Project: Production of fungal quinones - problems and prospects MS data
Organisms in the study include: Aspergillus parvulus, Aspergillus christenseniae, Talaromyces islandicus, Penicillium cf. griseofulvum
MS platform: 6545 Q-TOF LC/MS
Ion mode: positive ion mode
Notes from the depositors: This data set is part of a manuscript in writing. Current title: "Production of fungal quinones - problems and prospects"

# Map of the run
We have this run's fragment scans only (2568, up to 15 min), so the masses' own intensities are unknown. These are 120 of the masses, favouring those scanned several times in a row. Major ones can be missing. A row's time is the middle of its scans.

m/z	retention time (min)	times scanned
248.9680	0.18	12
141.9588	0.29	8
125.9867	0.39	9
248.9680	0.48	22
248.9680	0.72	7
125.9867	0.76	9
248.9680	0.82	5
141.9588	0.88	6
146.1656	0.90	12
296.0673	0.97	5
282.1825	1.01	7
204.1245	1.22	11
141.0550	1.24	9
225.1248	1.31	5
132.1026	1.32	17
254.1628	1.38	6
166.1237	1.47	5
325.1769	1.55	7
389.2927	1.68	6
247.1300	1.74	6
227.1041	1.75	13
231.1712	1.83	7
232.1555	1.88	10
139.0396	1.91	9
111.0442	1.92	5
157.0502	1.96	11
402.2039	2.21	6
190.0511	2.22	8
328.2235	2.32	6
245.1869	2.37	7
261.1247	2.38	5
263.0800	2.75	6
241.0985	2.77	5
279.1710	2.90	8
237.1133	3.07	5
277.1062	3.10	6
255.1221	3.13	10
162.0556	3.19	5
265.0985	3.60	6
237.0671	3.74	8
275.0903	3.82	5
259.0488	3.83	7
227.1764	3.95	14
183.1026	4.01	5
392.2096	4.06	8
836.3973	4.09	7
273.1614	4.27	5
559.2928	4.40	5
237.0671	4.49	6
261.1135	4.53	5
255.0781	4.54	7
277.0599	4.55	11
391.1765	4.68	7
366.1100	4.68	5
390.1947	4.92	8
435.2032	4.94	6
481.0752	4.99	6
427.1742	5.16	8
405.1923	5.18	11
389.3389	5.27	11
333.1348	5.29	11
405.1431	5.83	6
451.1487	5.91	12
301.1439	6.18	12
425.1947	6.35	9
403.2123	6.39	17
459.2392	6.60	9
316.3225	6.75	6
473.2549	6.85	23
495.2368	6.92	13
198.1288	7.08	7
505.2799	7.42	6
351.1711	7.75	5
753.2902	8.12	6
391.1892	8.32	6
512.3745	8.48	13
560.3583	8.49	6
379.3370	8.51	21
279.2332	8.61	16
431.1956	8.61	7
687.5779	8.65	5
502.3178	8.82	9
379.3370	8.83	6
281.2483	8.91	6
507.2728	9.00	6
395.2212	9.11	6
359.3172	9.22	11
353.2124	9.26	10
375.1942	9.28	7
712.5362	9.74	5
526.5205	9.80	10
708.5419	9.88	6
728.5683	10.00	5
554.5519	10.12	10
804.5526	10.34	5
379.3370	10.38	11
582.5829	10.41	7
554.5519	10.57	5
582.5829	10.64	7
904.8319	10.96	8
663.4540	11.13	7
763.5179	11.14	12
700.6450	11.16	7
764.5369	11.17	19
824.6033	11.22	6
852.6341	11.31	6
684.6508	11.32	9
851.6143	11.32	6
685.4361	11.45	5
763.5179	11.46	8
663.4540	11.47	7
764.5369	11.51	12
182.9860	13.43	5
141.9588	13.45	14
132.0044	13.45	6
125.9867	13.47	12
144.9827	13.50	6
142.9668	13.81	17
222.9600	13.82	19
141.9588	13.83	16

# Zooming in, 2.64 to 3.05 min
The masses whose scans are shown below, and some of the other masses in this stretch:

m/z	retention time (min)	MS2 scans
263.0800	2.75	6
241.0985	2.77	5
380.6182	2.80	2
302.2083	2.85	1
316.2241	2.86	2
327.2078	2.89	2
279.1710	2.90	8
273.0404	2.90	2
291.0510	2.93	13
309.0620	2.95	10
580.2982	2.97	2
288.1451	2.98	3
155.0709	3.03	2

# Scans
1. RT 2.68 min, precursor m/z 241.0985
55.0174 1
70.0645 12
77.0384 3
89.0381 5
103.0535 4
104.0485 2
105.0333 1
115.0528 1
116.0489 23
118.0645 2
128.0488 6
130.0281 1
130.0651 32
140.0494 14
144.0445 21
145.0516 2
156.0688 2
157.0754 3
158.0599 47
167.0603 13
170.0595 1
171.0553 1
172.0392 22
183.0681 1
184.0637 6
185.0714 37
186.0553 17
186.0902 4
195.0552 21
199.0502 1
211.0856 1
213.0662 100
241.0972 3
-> Ion C14H13N2O2+, likely [M+H]+ of C14H12N2O2; structure open. Estimated probability 0.98.
Assigned peaks:
241.0972 C14H13N2O2+ (precursor)
213.0662 C12H9N2O2+
195.0552 C12H7N2O+
186.0553 C11H8NO2+
185.0714 C11H9N2O+
172.0392 C10H6NO2+
167.0603 C11H7N2+
158.0599 C10H8NO+
144.0445 C9H6NO+
140.0494 C10H6N+
130.0651 C9H8N+
128.0488 C9H6N+
116.0489 C8H6N+
89.0381 C7H5+
70.0645 C4H8N+

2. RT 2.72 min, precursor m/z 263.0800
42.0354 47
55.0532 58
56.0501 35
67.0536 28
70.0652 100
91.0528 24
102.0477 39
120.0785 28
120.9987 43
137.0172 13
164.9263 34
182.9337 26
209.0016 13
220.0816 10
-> Appears at about the same time as scan 1, and together they fit one molecule, C14H12N2O2, as [M+H]+ there and [M+Na]+ here. That would make the ion C14H12N2NaO2+.
Assigned peaks:
91.0528 C7H7+
70.0652 C4H8N+
67.0536 C5H7+
56.0501 C3H6N+
55.0532 C4H7+

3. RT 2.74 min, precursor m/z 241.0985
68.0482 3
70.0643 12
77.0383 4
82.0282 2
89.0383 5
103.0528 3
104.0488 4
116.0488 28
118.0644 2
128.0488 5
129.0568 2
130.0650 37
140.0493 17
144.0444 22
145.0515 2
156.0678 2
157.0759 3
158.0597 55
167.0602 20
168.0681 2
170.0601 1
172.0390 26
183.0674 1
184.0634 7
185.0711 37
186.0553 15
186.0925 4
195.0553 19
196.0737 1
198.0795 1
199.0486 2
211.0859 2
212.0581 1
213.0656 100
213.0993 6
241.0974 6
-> Ion C14H13N2O2+, likely [M+H]+ of C14H12N2O2; structure open. Estimated probability 0.98.
Assigned peaks:
241.0974 C14H13N2O2+ (precursor)
213.0656 C12H9N2O2+
195.0553 C12H7N2O+
186.0553 C11H8NO2+
185.0711 C11H9N2O+
172.0390 C10H6NO2+
167.0602 C11H7N2+
158.0597 C10H8NO+
144.0444 C9H6NO+
140.0493 C10H6N+
130.0650 C9H8N+
128.0488 C9H6N+
116.0488 C8H6N+
89.0383 C7H5+
77.0383 C6H5+
70.0643 C4H8N+

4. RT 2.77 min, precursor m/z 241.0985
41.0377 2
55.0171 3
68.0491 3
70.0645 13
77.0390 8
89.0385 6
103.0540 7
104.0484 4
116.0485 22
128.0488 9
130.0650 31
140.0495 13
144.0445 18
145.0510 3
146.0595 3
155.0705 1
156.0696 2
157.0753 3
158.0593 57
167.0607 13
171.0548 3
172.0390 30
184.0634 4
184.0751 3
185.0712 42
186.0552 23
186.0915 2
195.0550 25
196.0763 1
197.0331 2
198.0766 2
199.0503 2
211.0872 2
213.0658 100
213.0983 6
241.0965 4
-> Ion C14H13N2O2+, likely [M+H]+ of C14H12N2O2; structure open. Estimated probability 0.98.
Assigned peaks:
241.0965 C14H13N2O2+ (precursor)
213.0658 C12H9N2O2+
195.0550 C12H7N2O+
186.0552 C11H8NO2+
185.0712 C11H9N2O+
172.0390 C10H6NO2+
167.0607 C11H7N2+
158.0593 C10H8NO+
144.0445 C9H6NO+
140.0495 C10H6N+
130.0650 C9H8N+
128.0488 C9H6N+
116.0485 C8H6N+
104.0484 C7H6N+
103.0540 C8H7+
89.0385 C7H5+
77.0390 C6H5+
70.0645 C4H8N+

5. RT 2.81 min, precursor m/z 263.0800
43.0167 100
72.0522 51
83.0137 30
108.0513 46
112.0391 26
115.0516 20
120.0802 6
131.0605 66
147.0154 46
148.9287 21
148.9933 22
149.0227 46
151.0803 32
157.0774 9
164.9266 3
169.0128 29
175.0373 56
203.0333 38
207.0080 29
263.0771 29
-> Elutes with scan 1, and together they fit one molecule, C14H12N2O2, as [M+H]+ there and [M+Na]+ here. That would make the ion C14H12N2NaO2+.
Assigned peaks:
263.0771 C14H12N2NaO2+ (precursor)
147.0154 C5H4N2NaO2+
131.0605 C8H7N2+
120.0802 C8H10N+
112.0391 C5H6NO2+
43.0167 C2H3O+

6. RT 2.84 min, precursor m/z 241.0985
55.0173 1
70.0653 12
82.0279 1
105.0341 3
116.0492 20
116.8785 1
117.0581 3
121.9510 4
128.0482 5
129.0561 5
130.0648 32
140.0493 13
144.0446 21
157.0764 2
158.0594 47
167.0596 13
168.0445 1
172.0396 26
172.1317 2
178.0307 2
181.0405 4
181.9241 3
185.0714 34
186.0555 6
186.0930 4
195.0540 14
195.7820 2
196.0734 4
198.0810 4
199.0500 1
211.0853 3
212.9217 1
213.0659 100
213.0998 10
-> Ion C14H13N2O2+, likely [M+H]+ of C14H12N2O2; structure open. Estimated probability 0.96.
Assigned peaks:
213.0659 C12H9N2O2+
195.0540 C12H7N2O+
186.0555 C11H8NO2+
185.0714 C11H9N2O+
172.0396 C10H6NO2+
167.0596 C11H7N2+
158.0594 C10H8NO+
144.0446 C9H6NO+
140.0493 C10H6N+
130.0648 C9H8N+
128.0482 C9H6N+
116.0492 C8H6N+
70.0653 C4H8N+

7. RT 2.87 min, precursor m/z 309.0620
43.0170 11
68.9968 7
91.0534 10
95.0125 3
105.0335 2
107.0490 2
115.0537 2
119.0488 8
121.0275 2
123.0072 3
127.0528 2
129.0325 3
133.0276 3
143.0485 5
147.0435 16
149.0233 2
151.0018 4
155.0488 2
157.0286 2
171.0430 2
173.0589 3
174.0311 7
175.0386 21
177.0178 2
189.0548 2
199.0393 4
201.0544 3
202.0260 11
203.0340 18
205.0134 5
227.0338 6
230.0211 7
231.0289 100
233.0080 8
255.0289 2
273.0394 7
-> Ion C14H13O8+, likely [M+H]+ of C14H12O8; structure open. Estimated probability 0.99.
Structure candidates for C14H12O8 [M+H]+, most likely first:
CC(=O)CC(O)c1coc2cc(O)c(O)c(C(=O)O)c2c1=O, p=35%
other, p=65%
Assigned peaks:
273.0394 C14H9O6+
231.0289 C12H7O5+
227.0338 C13H7O4+
203.0340 C11H7O4+
202.0260 C11H6O4+•
199.0393 C12H7O3+
175.0386 C10H7O3+
147.0435 C9H7O2+
143.0485 C10H7O+
119.0488 C8H7O+
91.0534 C7H7+
68.9968 C3HO2+
43.0170 C2H3O+

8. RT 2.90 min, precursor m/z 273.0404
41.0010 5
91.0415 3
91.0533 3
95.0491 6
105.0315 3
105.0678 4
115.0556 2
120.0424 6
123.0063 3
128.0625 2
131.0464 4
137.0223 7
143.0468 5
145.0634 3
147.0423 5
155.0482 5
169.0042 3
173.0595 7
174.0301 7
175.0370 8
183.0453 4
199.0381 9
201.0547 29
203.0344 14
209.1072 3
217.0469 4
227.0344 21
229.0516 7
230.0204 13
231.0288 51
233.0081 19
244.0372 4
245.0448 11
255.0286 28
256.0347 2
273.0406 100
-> Appears at about the same time as scan 7, and the two masses fit one molecule, C14H12O8, as [M+H]+ there and [M+H-2H2O]+ here. That would make the ion C14H9O6+.
Assigned peaks:
273.0406 C14H9O6+ (precursor)
245.0448 C13H9O5+
231.0288 C12H7O5+
227.0344 C13H7O4+
203.0344 C11H7O4+
201.0547 C12H9O3+
199.0381 C12H7O3+
174.0301 C10H6O3+•
173.0595 C11H9O2+
155.0482 C11H7O+
137.0223 C7H5O3+
41.0010 C2HO+

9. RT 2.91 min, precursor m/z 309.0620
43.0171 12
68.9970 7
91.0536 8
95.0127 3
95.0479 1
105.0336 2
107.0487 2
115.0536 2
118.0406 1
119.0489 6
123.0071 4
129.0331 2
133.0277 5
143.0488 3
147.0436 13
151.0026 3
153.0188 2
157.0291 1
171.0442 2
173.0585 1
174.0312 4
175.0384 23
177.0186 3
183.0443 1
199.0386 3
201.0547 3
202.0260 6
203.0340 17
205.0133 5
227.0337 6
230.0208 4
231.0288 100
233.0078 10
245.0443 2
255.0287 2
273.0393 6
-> Ion C14H13O8+, likely [M+H]+ of C14H12O8; structure open. Estimated probability 0.99.
Structure candidates for C14H12O8 [M+H]+, most likely first:
CC(=O)CC(O)c1coc2cc(O)c(O)c(C(=O)O)c2c1=O, p=35%
other, p=65%
Assigned peaks:
273.0393 C14H9O6+
231.0288 C12H7O5+
227.0337 C13H7O4+
203.0340 C11H7O4+
175.0384 C10H7O3+
147.0436 C9H7O2+
133.0277 C8H5O2+
119.0489 C8H7O+
91.0536 C7H7+
68.9970 C3HO2+
43.0171 C2H3O+

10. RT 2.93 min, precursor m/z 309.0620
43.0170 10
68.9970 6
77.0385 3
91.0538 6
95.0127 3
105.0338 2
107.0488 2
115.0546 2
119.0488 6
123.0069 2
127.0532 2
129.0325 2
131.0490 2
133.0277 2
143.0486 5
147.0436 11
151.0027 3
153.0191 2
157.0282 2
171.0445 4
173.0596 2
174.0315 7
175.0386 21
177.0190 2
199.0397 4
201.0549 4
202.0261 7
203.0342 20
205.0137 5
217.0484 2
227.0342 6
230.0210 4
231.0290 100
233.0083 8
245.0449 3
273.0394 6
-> Ion C14H13O8+, likely [M+H]+ of C14H12O8; structure open. Estimated probability 0.99.
Structure candidates for C14H12O8 [M+H]+, most likely first:
CC(=O)CC(O)c1coc2cc(O)c(O)c(C(=O)O)c2c1=O, p=35%
other, p=65%
Assigned peaks:
273.0394 C14H9O6+
231.0290 C12H7O5+
227.0342 C13H7O4+
203.0342 C11H7O4+
199.0397 C12H7O3+
175.0386 C10H7O3+
147.0436 C9H7O2+
143.0486 C10H7O+
119.0488 C8H7O+
91.0538 C7H7+
68.9970 C3HO2+
43.0170 C2H3O+

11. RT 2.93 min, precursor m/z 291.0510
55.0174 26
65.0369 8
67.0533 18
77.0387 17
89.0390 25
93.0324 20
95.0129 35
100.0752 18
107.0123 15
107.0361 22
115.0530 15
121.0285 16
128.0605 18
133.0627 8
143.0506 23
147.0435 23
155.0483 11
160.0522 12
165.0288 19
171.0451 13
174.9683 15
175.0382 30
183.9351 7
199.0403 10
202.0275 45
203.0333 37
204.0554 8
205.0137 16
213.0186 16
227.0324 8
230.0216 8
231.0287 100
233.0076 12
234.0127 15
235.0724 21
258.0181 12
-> Ion C14H11O7+, likely [M+H]+ of C14H10O7; structure open. Estimated probability 0.97.
Structure candidates for C14H10O7 [M+H]+, most likely first:
CC(=O)C=Cc1coc2cc(O)c(O)c(C(=O)O)c2c1=O, p=6%
Citromycetin, Cc1cc(=O)c2c(o1)-c1c(cc(O)c(O)c1C(=O)O)OC2, p=4%
other, p=90%
Assigned peaks:
231.0287 C12H7O5+
227.0324 C13H7O4+
203.0333 C11H7O4+
175.0382 C10H7O3+
160.0522 C10H8O2+•
155.0483 C11H7O+
147.0435 C9H7O2+
128.0605 C10H8+•
121.0285 C7H5O2+
115.0530 C9H7+
95.0129 C5H3O2+
93.0324 C6H5O+
89.0390 C7H5+
77.0387 C6H5+
55.0174 C3H3O+

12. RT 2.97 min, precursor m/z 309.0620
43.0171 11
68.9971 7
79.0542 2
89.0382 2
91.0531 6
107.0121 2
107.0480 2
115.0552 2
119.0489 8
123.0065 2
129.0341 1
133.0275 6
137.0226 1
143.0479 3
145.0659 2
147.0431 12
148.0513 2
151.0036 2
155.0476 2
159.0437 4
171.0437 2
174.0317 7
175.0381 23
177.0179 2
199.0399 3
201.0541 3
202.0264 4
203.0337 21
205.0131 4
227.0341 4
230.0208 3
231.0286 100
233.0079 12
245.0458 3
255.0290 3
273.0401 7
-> Ion C14H13O8+, likely [M+H]+ of C14H12O8; structure open. Estimated probability 0.99.
Structure candidates for C14H12O8 [M+H]+, most likely first:
CC(=O)CC(O)c1coc2cc(O)c(O)c(C(=O)O)c2c1=O, p=35%
other, p=65%
Assigned peaks:
273.0401 C14H9O6+
231.0286 C12H7O5+
203.0337 C11H7O4+
175.0381 C10H7O3+
147.0431 C9H7O2+
133.0275 C8H5O2+
119.0489 C8H7O+
91.0531 C7H7+
68.9971 C3HO2+
43.0171 C2H3O+

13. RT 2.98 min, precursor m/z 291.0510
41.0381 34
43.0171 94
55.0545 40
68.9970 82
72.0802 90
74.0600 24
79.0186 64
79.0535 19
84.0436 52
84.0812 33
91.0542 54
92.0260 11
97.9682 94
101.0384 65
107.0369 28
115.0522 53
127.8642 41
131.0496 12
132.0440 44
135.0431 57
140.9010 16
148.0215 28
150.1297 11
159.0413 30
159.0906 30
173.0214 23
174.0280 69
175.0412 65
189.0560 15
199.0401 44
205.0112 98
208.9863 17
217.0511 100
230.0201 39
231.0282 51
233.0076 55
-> Mass differences fit C2H4O2 to 231.0282. Small ions: 159.0906 C10H11N2+, 101.0384 C8H5+, 91.0542 C7H7+, 84.0812 C5H10N+, 84.0436 C4H6NO+, 79.0535 C6H7+, 79.0186 C5H3O+, 74.0600 C3H8NO+, 72.0802 C4H10N+, 55.0545 C4H7+, 43.0171 C2H3O+, 41.0381 C3H5+.

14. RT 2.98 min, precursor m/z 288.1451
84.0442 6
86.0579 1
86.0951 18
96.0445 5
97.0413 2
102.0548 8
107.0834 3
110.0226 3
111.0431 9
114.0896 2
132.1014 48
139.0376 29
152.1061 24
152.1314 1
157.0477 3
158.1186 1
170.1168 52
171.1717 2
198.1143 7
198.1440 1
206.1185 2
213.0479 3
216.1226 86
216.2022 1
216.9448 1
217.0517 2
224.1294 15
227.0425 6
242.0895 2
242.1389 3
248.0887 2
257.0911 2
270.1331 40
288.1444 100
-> Ion C13H22NO6+, likely [M+H]+ of C13H21NO6; structure open. Estimated probability 0.96. Likely class: Carboxylic acids and derivatives.
Assigned peaks:
288.1444 C13H22NO6+ (precursor)
270.1331 C13H20NO5+
216.1226 C10H18NO4+
170.1168 C9H16NO2+
152.1061 C9H14NO+
139.0376 C7H7O3+
132.1014 C6H14NO2+
111.0431 C6H7O2+
102.0548 C4H8NO2+
96.0445 C5H6NO+
86.0951 C5H12N+
84.0442 C4H6NO+

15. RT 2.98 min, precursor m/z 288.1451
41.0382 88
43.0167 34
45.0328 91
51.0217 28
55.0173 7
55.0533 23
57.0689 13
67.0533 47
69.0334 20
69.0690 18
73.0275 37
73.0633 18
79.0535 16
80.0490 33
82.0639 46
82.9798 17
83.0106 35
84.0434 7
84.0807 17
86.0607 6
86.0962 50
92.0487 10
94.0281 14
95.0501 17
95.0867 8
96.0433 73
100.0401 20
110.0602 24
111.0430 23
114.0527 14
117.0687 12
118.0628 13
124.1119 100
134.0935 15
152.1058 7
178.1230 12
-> Ion C13H22NO6+, likely [M+H]+ of C13H21NO6; structure open. Estimated probability 0.88. Likely class: Carboxylic acids and derivatives.
Assigned peaks:
178.1230 C11H16NO+
152.1058 C9H14NO+
124.1119 C8H14N+
117.0687 C9H9+
111.0430 C6H7O2+
110.0602 C6H8NO+
100.0401 C4H6NO2+
96.0433 C5H6NO+
94.0281 C5H4NO+
92.0487 C6H6N+
86.0962 C5H12N+
86.0607 C4H8NO+
84.0807 C5H10N+
84.0434 C4H6NO+
82.0639 C5H8N+
80.0490 C5H6N+
79.0535 C6H7+
73.0275 C3H5O2+
69.0690 C5H9+
69.0334 C4H5O+
67.0533 C5H7+
57.0689 C4H9+
55.0533 C4H7+
55.0173 C3H3O+
51.0217 C4H3+
45.0328 C2H5O+
43.0167 C2H3O+
41.0382 C3H5+

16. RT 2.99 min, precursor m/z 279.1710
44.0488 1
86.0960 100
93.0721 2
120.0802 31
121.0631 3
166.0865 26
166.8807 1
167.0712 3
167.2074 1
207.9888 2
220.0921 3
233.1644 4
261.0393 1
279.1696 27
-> Likely H-Ile-Phe, CCC(C)C(N)C(=O)NC(Cc1ccccc1)C(=O)O or a close isomer (C15H22N2O3, [M+H]+). Estimated probability 0.74. Likely class: Carboxylic acids and derivatives.
Structure candidates for C15H22N2O3 [M+H]+, most likely first:
H-Ile-Phe, CCC(C)C(N)C(=O)NC(Cc1ccccc1)C(=O)O, p=35%
H-Leu-Phe-OH, CC(C)CC(N)C(=O)NC(Cc1ccccc1)C(=O)O, p=22%
other, p=43%
Assigned peaks:
279.1696 C15H23N2O3+ (precursor)
233.1644 C14H21N2O+
166.0865 C9H12NO2+
120.0802 C8H10N+
86.0960 C5H12N+

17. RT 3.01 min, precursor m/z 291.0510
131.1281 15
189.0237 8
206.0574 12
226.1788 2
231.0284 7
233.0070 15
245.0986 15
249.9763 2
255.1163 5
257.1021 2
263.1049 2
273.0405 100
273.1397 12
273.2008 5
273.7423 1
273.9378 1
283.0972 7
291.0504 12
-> Tentative composition C14H11O7+. Estimated probability 0.70.
Structure candidates for C14H10O7 [M+H]+, most likely first:
Anhydrofulvic acid, CC1=Cc2oc3cc(O)c(O)c(C(=O)O)c3c(=O)c2CO1, p=13%
Penialidin C, CC1=Cc2oc3c(C(=O)O)c(O)c(O)cc3c(=O)c2CO1, p=11%
Citromycetin, Cc1cc(=O)c2c(o1)-c1c(cc(O)c(O)c1C(=O)O)OC2, p=10%
other, p=66%
Assigned peaks:
291.0504 C14H11O7+ (precursor)
273.0405 C14H9O6+
231.0284 C12H7O5+
206.0574 C11H10O4+•

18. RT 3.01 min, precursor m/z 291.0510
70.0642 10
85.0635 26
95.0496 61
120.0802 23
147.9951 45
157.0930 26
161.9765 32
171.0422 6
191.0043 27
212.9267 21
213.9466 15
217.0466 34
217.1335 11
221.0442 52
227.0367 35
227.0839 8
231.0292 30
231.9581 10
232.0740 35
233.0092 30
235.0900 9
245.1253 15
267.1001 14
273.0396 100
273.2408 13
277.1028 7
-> Mass differences fit H2O to 273.0396, C2H4O2 to 231.0292. Small ions: 120.0802 C8H10N+, 95.0496 C6H7O+, 70.0642 C4H8N+.

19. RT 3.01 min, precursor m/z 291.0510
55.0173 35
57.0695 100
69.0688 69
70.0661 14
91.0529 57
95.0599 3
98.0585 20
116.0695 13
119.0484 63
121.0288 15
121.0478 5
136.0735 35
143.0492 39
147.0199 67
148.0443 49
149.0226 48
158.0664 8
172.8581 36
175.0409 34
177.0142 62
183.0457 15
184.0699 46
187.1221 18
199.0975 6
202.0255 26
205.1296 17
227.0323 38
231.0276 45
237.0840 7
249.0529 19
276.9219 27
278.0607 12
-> Mass differences fit C2H4O2 to 231.0276, CH2O2 + H2O to 227.0323. Small ions: 70.0661 C4H8N+, 69.0688 C5H9+, 57.0695 C4H9+, 55.0173 C3H3O+.

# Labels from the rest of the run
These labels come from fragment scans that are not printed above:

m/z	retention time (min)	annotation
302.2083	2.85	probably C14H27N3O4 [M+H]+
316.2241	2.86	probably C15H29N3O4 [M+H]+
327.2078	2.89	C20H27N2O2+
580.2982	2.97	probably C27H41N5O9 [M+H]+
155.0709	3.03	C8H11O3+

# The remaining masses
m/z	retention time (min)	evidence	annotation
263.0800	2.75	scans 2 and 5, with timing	probably [M+Na]+ of the molecule that gives 241.0985 (C14H12N2O2)
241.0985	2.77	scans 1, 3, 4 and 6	probably C14H12N2O2 [M+H]+
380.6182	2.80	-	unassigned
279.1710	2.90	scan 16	likely H-Ile-Phe or an isomer, C15H22N2O3 [M+H]+
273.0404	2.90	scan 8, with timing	probably [M+H-2H2O]+ of the molecule that gives 309.0620 (C14H12O8)
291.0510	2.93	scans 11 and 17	probably C14H10O7 [M+H]+
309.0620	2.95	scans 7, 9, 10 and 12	probably C14H12O8 [M+H]+
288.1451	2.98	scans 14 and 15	probably C13H21NO6 [M+H]+

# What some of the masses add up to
- At 2.77 min, 2 masses probably come from one molecule, C14H12N2O2: 241.0985 [M+H]+ and 263.0800 [M+Na]+.
- At 2.95 min, 2 masses probably come from one molecule, C14H12O8: 309.0620 [M+H]+ and 273.0404 [M+H-2H2O]+.